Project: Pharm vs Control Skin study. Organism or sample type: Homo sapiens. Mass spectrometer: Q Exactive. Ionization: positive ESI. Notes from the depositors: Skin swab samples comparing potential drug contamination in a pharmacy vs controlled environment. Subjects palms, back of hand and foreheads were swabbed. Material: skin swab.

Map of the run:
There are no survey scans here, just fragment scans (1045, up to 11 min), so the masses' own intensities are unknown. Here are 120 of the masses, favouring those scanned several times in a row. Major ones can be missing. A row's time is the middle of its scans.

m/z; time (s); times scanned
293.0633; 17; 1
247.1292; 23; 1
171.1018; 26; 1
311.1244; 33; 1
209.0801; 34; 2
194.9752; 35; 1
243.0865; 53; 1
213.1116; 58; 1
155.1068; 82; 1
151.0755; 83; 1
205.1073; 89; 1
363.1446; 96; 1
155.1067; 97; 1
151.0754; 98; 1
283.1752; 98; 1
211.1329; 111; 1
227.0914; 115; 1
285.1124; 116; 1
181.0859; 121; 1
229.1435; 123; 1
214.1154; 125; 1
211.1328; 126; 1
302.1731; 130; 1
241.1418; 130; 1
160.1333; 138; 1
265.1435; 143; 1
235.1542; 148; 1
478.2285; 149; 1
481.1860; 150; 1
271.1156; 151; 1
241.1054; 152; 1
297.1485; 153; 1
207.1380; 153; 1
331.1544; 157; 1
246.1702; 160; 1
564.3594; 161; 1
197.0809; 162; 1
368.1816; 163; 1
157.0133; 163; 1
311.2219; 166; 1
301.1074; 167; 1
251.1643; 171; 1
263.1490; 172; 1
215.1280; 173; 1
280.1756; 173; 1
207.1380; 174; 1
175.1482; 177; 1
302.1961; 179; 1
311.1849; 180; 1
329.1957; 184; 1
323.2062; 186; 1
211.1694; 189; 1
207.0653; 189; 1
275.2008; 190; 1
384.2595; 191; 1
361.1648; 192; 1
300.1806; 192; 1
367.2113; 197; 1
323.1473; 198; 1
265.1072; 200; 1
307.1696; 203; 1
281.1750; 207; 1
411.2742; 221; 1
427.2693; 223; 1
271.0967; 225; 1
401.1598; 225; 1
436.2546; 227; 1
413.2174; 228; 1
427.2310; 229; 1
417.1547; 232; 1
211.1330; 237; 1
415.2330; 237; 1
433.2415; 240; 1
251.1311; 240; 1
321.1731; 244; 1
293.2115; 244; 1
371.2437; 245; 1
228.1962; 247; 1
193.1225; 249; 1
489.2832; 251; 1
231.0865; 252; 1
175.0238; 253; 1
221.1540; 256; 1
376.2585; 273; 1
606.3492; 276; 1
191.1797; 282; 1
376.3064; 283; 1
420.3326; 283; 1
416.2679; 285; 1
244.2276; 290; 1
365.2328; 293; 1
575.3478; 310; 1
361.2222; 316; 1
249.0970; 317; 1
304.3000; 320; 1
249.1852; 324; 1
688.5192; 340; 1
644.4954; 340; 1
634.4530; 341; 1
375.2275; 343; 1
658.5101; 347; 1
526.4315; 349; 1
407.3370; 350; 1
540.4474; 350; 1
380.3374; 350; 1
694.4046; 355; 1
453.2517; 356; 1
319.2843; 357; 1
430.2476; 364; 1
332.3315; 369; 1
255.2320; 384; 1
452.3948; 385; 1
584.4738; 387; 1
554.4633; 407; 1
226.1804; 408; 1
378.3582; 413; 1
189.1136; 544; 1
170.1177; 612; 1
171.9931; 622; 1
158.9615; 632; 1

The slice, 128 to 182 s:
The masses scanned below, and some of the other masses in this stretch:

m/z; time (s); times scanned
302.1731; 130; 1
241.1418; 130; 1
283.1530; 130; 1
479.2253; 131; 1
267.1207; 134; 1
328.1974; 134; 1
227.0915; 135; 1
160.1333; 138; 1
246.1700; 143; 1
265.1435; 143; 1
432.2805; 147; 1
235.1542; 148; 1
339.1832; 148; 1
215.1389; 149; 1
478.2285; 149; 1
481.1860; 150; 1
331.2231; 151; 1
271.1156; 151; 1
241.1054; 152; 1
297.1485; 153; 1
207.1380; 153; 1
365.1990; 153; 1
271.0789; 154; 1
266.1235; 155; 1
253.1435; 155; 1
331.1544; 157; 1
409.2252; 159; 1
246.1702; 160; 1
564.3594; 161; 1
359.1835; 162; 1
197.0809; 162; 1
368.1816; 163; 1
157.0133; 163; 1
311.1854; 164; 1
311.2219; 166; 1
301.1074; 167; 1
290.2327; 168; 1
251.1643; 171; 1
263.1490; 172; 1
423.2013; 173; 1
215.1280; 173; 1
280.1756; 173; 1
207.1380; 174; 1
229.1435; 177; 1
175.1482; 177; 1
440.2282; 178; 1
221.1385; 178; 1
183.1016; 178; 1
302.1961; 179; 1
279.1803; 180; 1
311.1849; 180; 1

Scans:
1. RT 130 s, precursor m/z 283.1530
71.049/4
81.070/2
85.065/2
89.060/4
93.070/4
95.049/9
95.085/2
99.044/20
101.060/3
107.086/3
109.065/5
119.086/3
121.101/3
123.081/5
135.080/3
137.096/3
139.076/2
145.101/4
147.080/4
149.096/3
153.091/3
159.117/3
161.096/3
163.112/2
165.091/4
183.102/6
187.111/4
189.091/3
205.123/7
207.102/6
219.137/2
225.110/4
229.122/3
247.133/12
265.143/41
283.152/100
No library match. No formula scored well. Losses from the precursor: H2O to 265.143. Small ions: 163.112 C11H15O+, 159.117 C12H15+, 149.096 C10H13O+, 145.101 C11H13+, 139.076 C8H11O2+, 137.096 C9H13O+, 135.080 C9H11O+, 123.081 C8H11O+, 121.101 C9H13+, 119.086 C9H11+, 109.065 C7H9O+, 107.086 C8H11+, 101.060 C5H9O2+, 99.044 C5H7O2+, 95.085 C7H11+, 95.049 C6H7O+, 93.070 C7H9+, 89.060 C4H9O2+, 85.065 C5H9O+, 81.070 C6H9+, 71.049 C4H7O+.

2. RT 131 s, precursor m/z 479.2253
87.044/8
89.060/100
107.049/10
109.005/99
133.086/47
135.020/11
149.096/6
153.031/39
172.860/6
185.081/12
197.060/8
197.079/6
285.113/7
C18H40O12P+; most likely C18H39O12P as [M+H]+. No structure assigned.
Peak formulas, by exact mass: m/z 197.060 C13H9O2+; m/z 185.081 C9H13O4+; m/z 153.031 C4H10O4P+; m/z 149.096 C10H13O+; m/z 135.020 C4H8O3P+; m/z 133.086 C6H13O3+; m/z 109.005 C2H6O3P+; m/z 107.049 C7H7O+; m/z 89.060 C4H9O2+; m/z 87.044 C4H7O2+
Possible structures for C18H39O12P [M+H]+ (probability): O=P(O)(O)CCOCCOCCOCCOCCOCCOCCOCCOCCO (in silico) 0.16; tris[2-[2-(2-hydroxyethoxy)ethoxy]ethyl] phosphite, OCCOCCOCCOP(OCCOCCOCCO)OCCOCCOCCO 0.10; other 0.74

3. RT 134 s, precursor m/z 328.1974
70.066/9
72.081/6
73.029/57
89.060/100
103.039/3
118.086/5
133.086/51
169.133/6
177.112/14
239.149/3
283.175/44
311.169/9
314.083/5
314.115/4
Likely O=COCCOCCOCCOCCOCCOCCO (C13H26O8, [M+NH4]+). Likely class: Carboxylic acids and derivatives.
Peak formulas, by exact mass: m/z 311.169 C13H27O8+ (loss of NH3); m/z 283.175 C12H27O7+ (loss of CH3NO); m/z 177.112 C8H17O4+ (*CCOCCOCCOCCO); m/z 133.086 C6H13O3+ (*CCOCCOCCO); m/z 89.060 C4H9O2+ (*CCOCCO); m/z 73.029 C3H5O2+
Possible structures for C13H26O8 [M+NH4]+ (probability): O=COCCOCCOCCOCCOCCOCCO 0.74; other 0.26

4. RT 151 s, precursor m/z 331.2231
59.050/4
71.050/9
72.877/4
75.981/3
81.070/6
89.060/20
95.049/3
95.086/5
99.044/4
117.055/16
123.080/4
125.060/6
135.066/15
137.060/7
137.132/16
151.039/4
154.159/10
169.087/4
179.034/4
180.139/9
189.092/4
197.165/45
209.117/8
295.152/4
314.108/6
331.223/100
Ion formula probably C16H31N2O5+. This ion alone may not settle the call.
Peak formulas, by exact mass: m/z 331.223 precursor; m/z 197.165 C11H21N2O+; m/z 180.139 C11H18NO+; m/z 179.034 C9H7O4+; m/z 169.087 C9H13O3+; m/z 154.159 C10H20N+; m/z 151.039 C8H7O3+; m/z 137.132 C10H17+; m/z 137.060 C8H9O2+; m/z 135.066 C5H11O4+; m/z 125.060 C7H9O2+; m/z 123.080 C8H11O+; m/z 117.055 C5H9O3+; m/z 99.044 C5H7O2+; m/z 95.086 C7H11+; m/z 95.049 C6H7O+; m/z 89.060 C4H9O2+; m/z 81.070 C6H9+; m/z 71.050 C4H7O+; m/z 59.050 C3H7O+

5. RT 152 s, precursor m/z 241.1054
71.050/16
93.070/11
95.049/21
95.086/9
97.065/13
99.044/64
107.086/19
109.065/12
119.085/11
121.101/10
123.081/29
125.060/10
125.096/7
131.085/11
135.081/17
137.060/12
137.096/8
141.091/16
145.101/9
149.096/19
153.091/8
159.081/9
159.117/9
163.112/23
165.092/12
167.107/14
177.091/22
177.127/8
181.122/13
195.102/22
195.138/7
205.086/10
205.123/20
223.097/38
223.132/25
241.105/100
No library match. No formula scored well. Small ions: 167.107 C10H15O2+, 153.091 C9H13O2+, 149.096 C10H13O+, 141.091 C8H13O2+, 137.096 C9H13O+, 135.081 C9H11O+, 131.085 C10H11+, 125.096 C8H13O+, 125.060 C7H9O2+, 123.081 C8H11O+, 121.101 C9H13+, 119.085 C9H11+, 109.065 C7H9O+, 107.086 C8H11+, 99.044 C5H7O2+, 97.065 C6H9O+, 95.086 C7H11+, 95.049 C6H7O+, 93.070 C7H9+, 71.050 C4H7O+.

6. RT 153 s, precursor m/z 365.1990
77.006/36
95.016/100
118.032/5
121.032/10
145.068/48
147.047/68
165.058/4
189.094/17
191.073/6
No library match. Tentative formulas, best first: C17H33O6S+ 0.11.

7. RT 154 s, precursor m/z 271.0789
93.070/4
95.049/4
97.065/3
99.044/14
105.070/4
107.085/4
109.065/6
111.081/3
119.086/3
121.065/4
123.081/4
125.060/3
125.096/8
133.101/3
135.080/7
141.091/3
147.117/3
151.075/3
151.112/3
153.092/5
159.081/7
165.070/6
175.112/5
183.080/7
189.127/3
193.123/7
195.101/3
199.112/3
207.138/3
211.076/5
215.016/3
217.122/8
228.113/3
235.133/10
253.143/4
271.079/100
[M+Na]+ of C10H16O7; best candidate, uncertain: 2-(2-butoxy-2-oxoethyl)-2-hydroxybutanedioic acid, CCCCOC(=O)CC(O)(CC(=O)O)C(=O)O. Likely class: Carboxylic acids and derivatives. This ion alone may not settle the call.
Peak formulas, by exact mass: m/z 271.079 precursor; m/z 215.016 C6H8NaO7+ (loss of C4H8); m/z 153.092 C9H13O2+; m/z 151.075 C9H11O2+; m/z 141.091 C8H13O2+; m/z 135.080 C9H11O+; m/z 125.096 C8H13O+; m/z 125.060 C7H9O2+; m/z 123.081 C8H11O+; m/z 121.065 C8H9O+; m/z 119.086 C9H11+; m/z 111.081 C7H11O+; m/z 109.065 C7H9O+; m/z 107.085 C8H11+; m/z 105.070 C8H9+; m/z 99.044 C5H7O2+; m/z 97.065 C6H9O+; m/z 95.049 C6H7O+; m/z 93.070 C7H9+

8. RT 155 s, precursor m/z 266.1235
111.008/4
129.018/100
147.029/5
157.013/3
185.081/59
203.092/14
Comes out with scan 7, and the two masses fit one molecule, C10H16O7, as [M+Na]+ there and [M+NH4]+ here. [M+NH4]+ of C10H16O7; best candidate, uncertain: 2-(2-butoxy-2-oxoethyl)-2-hydroxybutanedioic acid, CCCCOC(=O)CC(O)(CC(=O)O)C(=O)O. Likely class: Carboxylic acids and derivatives.
Peak formulas, by exact mass: m/z 203.092 C9H15O5+ (loss of CH5NO2); m/z 185.081 C9H13O4+; m/z 147.029 C5H7O5+; m/z 129.018 C5H5O4+; m/z 111.008 C5H3O3+
Possible structures for C10H16O7 [M+NH4]+ (probability): 2-(2-butoxy-2-oxoethyl)-2-hydroxybutanedioic acid, CCCCOC(=O)CC(O)(CC(=O)O)C(=O)O 0.60; other 0.40

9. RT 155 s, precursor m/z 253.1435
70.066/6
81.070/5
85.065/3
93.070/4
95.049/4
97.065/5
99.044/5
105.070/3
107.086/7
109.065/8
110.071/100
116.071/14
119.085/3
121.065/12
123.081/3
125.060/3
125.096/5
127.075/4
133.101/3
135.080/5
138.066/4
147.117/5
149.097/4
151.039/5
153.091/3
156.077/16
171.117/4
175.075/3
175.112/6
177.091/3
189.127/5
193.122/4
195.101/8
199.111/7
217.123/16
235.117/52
The ion is C14H21O4+. This scan alone may not settle the call.

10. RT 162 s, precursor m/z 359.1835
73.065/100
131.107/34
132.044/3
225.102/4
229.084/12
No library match. Tentative formulas, best first: C14H32O8P+ 0.37; C19H28NaO5+ 0.10. Small ions: 131.107 C7H15O2+, 73.065 C4H9O+.

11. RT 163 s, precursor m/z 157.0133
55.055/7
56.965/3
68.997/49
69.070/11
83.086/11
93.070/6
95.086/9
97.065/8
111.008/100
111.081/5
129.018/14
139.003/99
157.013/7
C6H5O5+; most likely C6H4O5 as [M+H]+. No structure assigned.
Peak formulas, by exact mass: m/z 157.013 precursor; m/z 129.018 C5H5O4+ (loss of CO); m/z 111.008 C5H3O3+ (loss of CH2O2); m/z 68.997 C3HO2+ (loss of C3H4O3)
Possible structures for C6H4O5 [M+H]+ (probability): 2-hydroxy-6-oxopyran-4-carboxylic acid, O=C(O)c1cc(O)oc(=O)c1 0.03; 2,5-Furandicarboxylic acid, O=C(O)c1ccc(C(=O)O)o1 0.03; 4-hydroxy-6-oxopyran-3-carboxylic acid, O=C(O)c1coc(=O)cc1O 0.03; 4-hydroxy-6-oxopyran-2-carboxylic acid, O=C(O)c1cc(O)cc(=O)o1 0.03; other 0.88

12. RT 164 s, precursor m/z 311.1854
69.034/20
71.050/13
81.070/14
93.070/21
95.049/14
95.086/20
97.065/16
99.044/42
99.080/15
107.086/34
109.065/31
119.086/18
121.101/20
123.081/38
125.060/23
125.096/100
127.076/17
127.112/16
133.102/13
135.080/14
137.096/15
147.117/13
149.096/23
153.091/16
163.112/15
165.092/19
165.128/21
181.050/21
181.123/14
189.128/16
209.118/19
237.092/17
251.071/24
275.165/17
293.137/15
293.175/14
Ion formula probably C17H27O5+. This scan alone may not settle the call.
Peak formulas, by exact mass: m/z 293.175 C17H25O4+ (loss of H2O); m/z 275.165 C17H23O3+ (loss of 2 H2O); m/z 209.118 C12H17O3+; m/z 189.128 C13H17O+; m/z 181.123 C11H17O2+; m/z 181.050 C9H9O4+; m/z 165.128 C11H17O+; m/z 165.092 C10H13O2+; m/z 163.112 C11H15O+; m/z 153.091 C9H13O2+; m/z 149.096 C10H13O+; m/z 147.117 C11H15+; m/z 137.096 C9H13O+; m/z 135.080 C9H11O+; m/z 133.102 C10H13+; m/z 127.112 C8H15O+; m/z 127.076 C7H11O2+; m/z 125.096 C8H13O+; m/z 125.060 C7H9O2+; m/z 123.081 C8H11O+; m/z 121.101 C9H13+; m/z 119.086 C9H11+; m/z 109.065 C7H9O+; m/z 107.086 C8H11+; m/z 99.080 C6H11O+; m/z 99.044 C5H7O2+; m/z 97.065 C6H9O+; m/z 95.086 C7H11+; m/z 95.049 C6H7O+; m/z 93.070 C7H9+; m/z 81.070 C6H9+; m/z 71.050 C4H7O+; m/z 69.034 C4H5O+

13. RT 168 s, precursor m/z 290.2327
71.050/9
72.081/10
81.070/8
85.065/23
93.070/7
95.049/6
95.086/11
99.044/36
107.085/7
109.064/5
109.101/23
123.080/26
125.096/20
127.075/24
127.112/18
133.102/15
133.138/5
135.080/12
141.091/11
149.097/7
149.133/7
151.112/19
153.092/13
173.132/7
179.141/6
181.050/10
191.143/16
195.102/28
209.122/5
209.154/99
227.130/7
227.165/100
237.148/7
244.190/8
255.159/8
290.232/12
Ion formula probably C15H32NO4+.
Peak formulas, by exact mass: m/z 290.232 precursor; m/z 244.190 C13H26NO3+ (loss of C2H6O); m/z 227.165 C13H23O3+; m/z 209.154 C13H21O2+; m/z 191.143 C13H19O+; m/z 173.132 C13H17+; m/z 153.092 C9H13O2+; m/z 151.112 C10H15O+; m/z 149.133 C11H17+; m/z 149.097 C10H13O+; m/z 141.091 C8H13O2+; m/z 135.080 C9H11O+; m/z 133.102 C10H13+; m/z 127.112 C8H15O+; m/z 127.075 C7H11O2+; m/z 125.096 C8H13O+; m/z 123.080 C8H11O+; m/z 109.101 C8H13+; m/z 109.064 C7H9O+; m/z 107.085 C8H11+; m/z 99.044 C5H7O2+; m/z 95.086 C7H11+; m/z 95.049 C6H7O+; m/z 93.070 C7H9+; m/z 85.065 C5H9O+; m/z 81.070 C6H9+; m/z 71.050 C4H7O+

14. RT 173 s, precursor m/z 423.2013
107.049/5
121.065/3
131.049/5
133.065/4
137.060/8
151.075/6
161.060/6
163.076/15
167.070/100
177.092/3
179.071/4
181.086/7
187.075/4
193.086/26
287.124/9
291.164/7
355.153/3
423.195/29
[M+H]+ of C22H30O8; best candidate, uncertain: 5,5'-Dimethoxysecoisolariciresinol, COc1cc(CC(CO)C(CO)Cc2cc(OC)c(O)c(OC)c2)cc(OC)c1O. Likely class: Dibenzylbutane lignans.
Peak formulas, by exact mass: m/z 193.086 C11H13O3+; m/z 187.075 C12H11O2+; m/z 181.086 C10H13O3+; m/z 179.071 C10H11O3+; m/z 167.070 C9H11O3+; m/z 163.076 C10H11O2+; m/z 161.060 C10H9O2+; m/z 151.075 C9H11O2+; m/z 137.060 C8H9O2+; m/z 133.065 C9H9O+; m/z 131.049 C9H7O+; m/z 107.049 C7H7O+
Possible structures for C22H30O8 [M+H]+ (probability): 5,5'-Dimethoxysecoisolariciresinol, COc1cc(CC(CO)C(CO)Cc2cc(OC)c(O)c(OC)c2)cc(OC)c1O 0.54; COc1cc(CC(O)C(O)CC(O)CCc2cc(OC)c(O)c(OC)c2)ccc1O 0.04; other 0.42

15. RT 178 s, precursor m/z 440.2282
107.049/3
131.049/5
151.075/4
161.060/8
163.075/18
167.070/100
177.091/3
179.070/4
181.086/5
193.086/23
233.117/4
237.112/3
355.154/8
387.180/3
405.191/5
Elutes with scan 14, and the two masses fit one molecule, C22H30O8, as [M+H]+ there and [M+NH4]+ here. [M+NH4]+ of C22H30O8; best candidate, uncertain: 5,5'-Dimethoxysecoisolariciresinol, COc1cc(CC(CO)C(CO)Cc2cc(OC)c(O)c(OC)c2)cc(OC)c1O. Likely class: Dibenzylbutane lignans.
Peak formulas, by exact mass: m/z 405.191 C22H29O7+ (loss of H2O + NH3); m/z 355.154 C21H23O5+; m/z 233.117 C14H17O3+; m/z 193.086 C11H13O3+; m/z 181.086 C10H13O3+; m/z 167.070 C9H11O3+; m/z 163.075 C10H11O2+; m/z 161.060 C10H9O2+; m/z 151.075 C9H11O2+; m/z 131.049 C9H7O+
Possible structures for C22H30O8 [M+NH4]+ (probability): 5,5'-Dimethoxysecoisolariciresinol, COc1cc(CC(CO)C(CO)Cc2cc(OC)c(O)c(OC)c2)cc(OC)c1O 0.54; other 0.46

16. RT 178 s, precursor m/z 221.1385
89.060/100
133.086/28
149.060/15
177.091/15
C10H21O5+; most likely C10H20O5 as [M+H]+. No structure assigned.
Peak formulas, by exact mass: m/z 133.086 C6H13O3+ (loss of C4H8O2); m/z 89.060 C4H9O2+
Possible structures (probability): 15-Crown-5, C1COCCOCCOCCOCCO1 as [M+H]+ 0.46; pentaethylene glycol, OCCOCCOCCOCCOCCO as [M+H-H2O]+ 0.20; 1,2,5,8,11-pentaoxacyclopentadecane, C1CCOOCCOCCOCCOC1 as [M+H]+ 0.05; other 0.29

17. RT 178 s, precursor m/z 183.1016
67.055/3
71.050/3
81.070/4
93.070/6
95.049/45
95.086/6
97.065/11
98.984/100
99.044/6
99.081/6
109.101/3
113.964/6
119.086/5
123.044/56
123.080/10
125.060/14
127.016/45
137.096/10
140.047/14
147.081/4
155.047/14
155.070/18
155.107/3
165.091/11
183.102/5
The ion is C10H15O3+.
Peak formulas, by exact mass: m/z 183.102 precursor; m/z 165.091 C10H13O2+ (loss of H2O); m/z 155.070 C8H11O3+ (loss of C2H4); m/z 140.047 C7H8O3+•; m/z 137.096 C9H13O+ (loss of CH2O2); m/z 125.060 C7H9O2+ (loss of C3H6O); m/z 123.080 C8H11O+ (loss of C2H4O2); m/z 123.044 C7H7O2+ (loss of C3H8O); m/z 119.086 C9H11+ (loss of CH2O2 + H2O); m/z 99.081 C6H11O+ (loss of C4H4O2); m/z 99.044 C5H7O2+ (loss of C5H8O); m/z 97.065 C6H9O+ (loss of C4H6O2); m/z 95.086 C7H11+ (loss of C3H4O3); m/z 95.049 C6H7O+ (loss of C4H8O2); m/z 93.070 C7H9+ (loss of C3H6O3); m/z 81.070 C6H9+

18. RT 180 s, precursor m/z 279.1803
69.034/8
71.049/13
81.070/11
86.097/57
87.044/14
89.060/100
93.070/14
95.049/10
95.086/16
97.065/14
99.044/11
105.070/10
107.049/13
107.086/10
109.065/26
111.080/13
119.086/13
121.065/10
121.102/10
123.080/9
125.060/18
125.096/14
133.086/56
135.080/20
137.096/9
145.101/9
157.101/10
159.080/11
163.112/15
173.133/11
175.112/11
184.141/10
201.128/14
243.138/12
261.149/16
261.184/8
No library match. No formula scored well. Small ions: 133.086 C6H13O3+, 89.060 C4H9O2+, 87.044 C4H7O2+, 86.097 C5H12N+, 71.049 C4H7O+, 69.034 C4H5O+. Often a marker: 133.086 (polyethylene glycol unit), 89.060 (polyethylene glycol unit), 86.097 (leucine or isoleucine immonium); isomers are possible.

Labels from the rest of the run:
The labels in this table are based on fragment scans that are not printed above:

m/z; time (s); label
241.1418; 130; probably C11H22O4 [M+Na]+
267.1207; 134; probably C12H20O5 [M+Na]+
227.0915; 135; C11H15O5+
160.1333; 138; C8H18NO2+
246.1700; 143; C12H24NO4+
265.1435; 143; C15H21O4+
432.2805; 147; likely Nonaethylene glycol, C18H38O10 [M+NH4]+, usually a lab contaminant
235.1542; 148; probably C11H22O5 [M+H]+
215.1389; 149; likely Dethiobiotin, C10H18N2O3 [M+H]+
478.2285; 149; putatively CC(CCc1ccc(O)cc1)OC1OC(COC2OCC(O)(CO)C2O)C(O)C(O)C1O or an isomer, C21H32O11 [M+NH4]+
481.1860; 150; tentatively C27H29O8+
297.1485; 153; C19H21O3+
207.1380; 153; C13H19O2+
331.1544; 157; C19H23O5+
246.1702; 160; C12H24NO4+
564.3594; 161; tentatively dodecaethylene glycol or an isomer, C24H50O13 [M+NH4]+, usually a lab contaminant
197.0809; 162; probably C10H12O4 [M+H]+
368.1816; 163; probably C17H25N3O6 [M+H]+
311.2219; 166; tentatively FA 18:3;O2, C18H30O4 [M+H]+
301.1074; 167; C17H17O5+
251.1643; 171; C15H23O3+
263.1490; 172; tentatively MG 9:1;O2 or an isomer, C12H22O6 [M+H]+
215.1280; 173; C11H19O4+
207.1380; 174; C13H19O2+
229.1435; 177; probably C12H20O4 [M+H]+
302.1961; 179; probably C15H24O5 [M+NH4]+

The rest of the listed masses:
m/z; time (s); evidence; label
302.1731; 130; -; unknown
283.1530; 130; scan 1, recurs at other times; unknown (perhaps background, or a peak's tail)
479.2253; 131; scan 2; probably C18H39O12P [M+H]+
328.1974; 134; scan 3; likely O=COCCOCCOCCOCCOCCOCCO, C13H26O8 [M+NH4]+, usually a lab contaminant
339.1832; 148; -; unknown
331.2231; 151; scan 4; tentatively C16H31N2O5+
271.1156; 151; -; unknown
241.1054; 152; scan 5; unknown
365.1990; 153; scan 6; unknown
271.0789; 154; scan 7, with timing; probably [M+Na]+ of the molecule that gives 266.1235 (C10H16O7)
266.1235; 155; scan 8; tentatively 2-(2-butoxy-2-oxoethyl)-2-hydroxybutanedioic acid, C10H16O7 [M+NH4]+
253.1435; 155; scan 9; probably C14H21O4+
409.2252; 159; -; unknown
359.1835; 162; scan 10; unknown
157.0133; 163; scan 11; probably C6H4O5 [M+H]+
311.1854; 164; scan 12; tentatively C17H27O5+
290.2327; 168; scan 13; tentatively C15H32NO4+
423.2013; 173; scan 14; tentatively 5,5'-Dimethoxysecoisolariciresinol, C22H30O8 [M+H]+
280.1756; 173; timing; probably [M+NH4]+ of the molecule that gives 263.1490 (tentatively MG 9:1;O2 or an isomer)
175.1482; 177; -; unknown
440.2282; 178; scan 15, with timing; probably [M+NH4]+ of the molecule that gives 423.2013 (tentatively 5,5'-Dimethoxysecoisolariciresinol)
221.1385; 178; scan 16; probably C10H20O5 [M+H]+
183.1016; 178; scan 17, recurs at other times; C10H15O3+ (perhaps background, or a peak's tail)
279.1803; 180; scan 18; unknown
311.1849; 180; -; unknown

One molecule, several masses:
- At 155 s, 2 masses probably come from one molecule, tentatively 2-(2-butoxy-2-oxoethyl)-2-hydroxybutanedioic acid (C10H16O7): 266.1235 [M+NH4]+ and 271.0789 [M+Na]+.
- At 172 s, 2 masses probably come from one molecule, tentatively MG 9:1;O2 or an isomer (C12H22O6): 263.1490 [M+H]+ and 280.1756 [M+NH4]+.
- At 173 s, 2 masses probably come from one molecule, tentatively 5,5'-Dimethoxysecoisolariciresinol (C22H30O8): 423.2013 [M+H]+ and 440.2282 [M+NH4]+.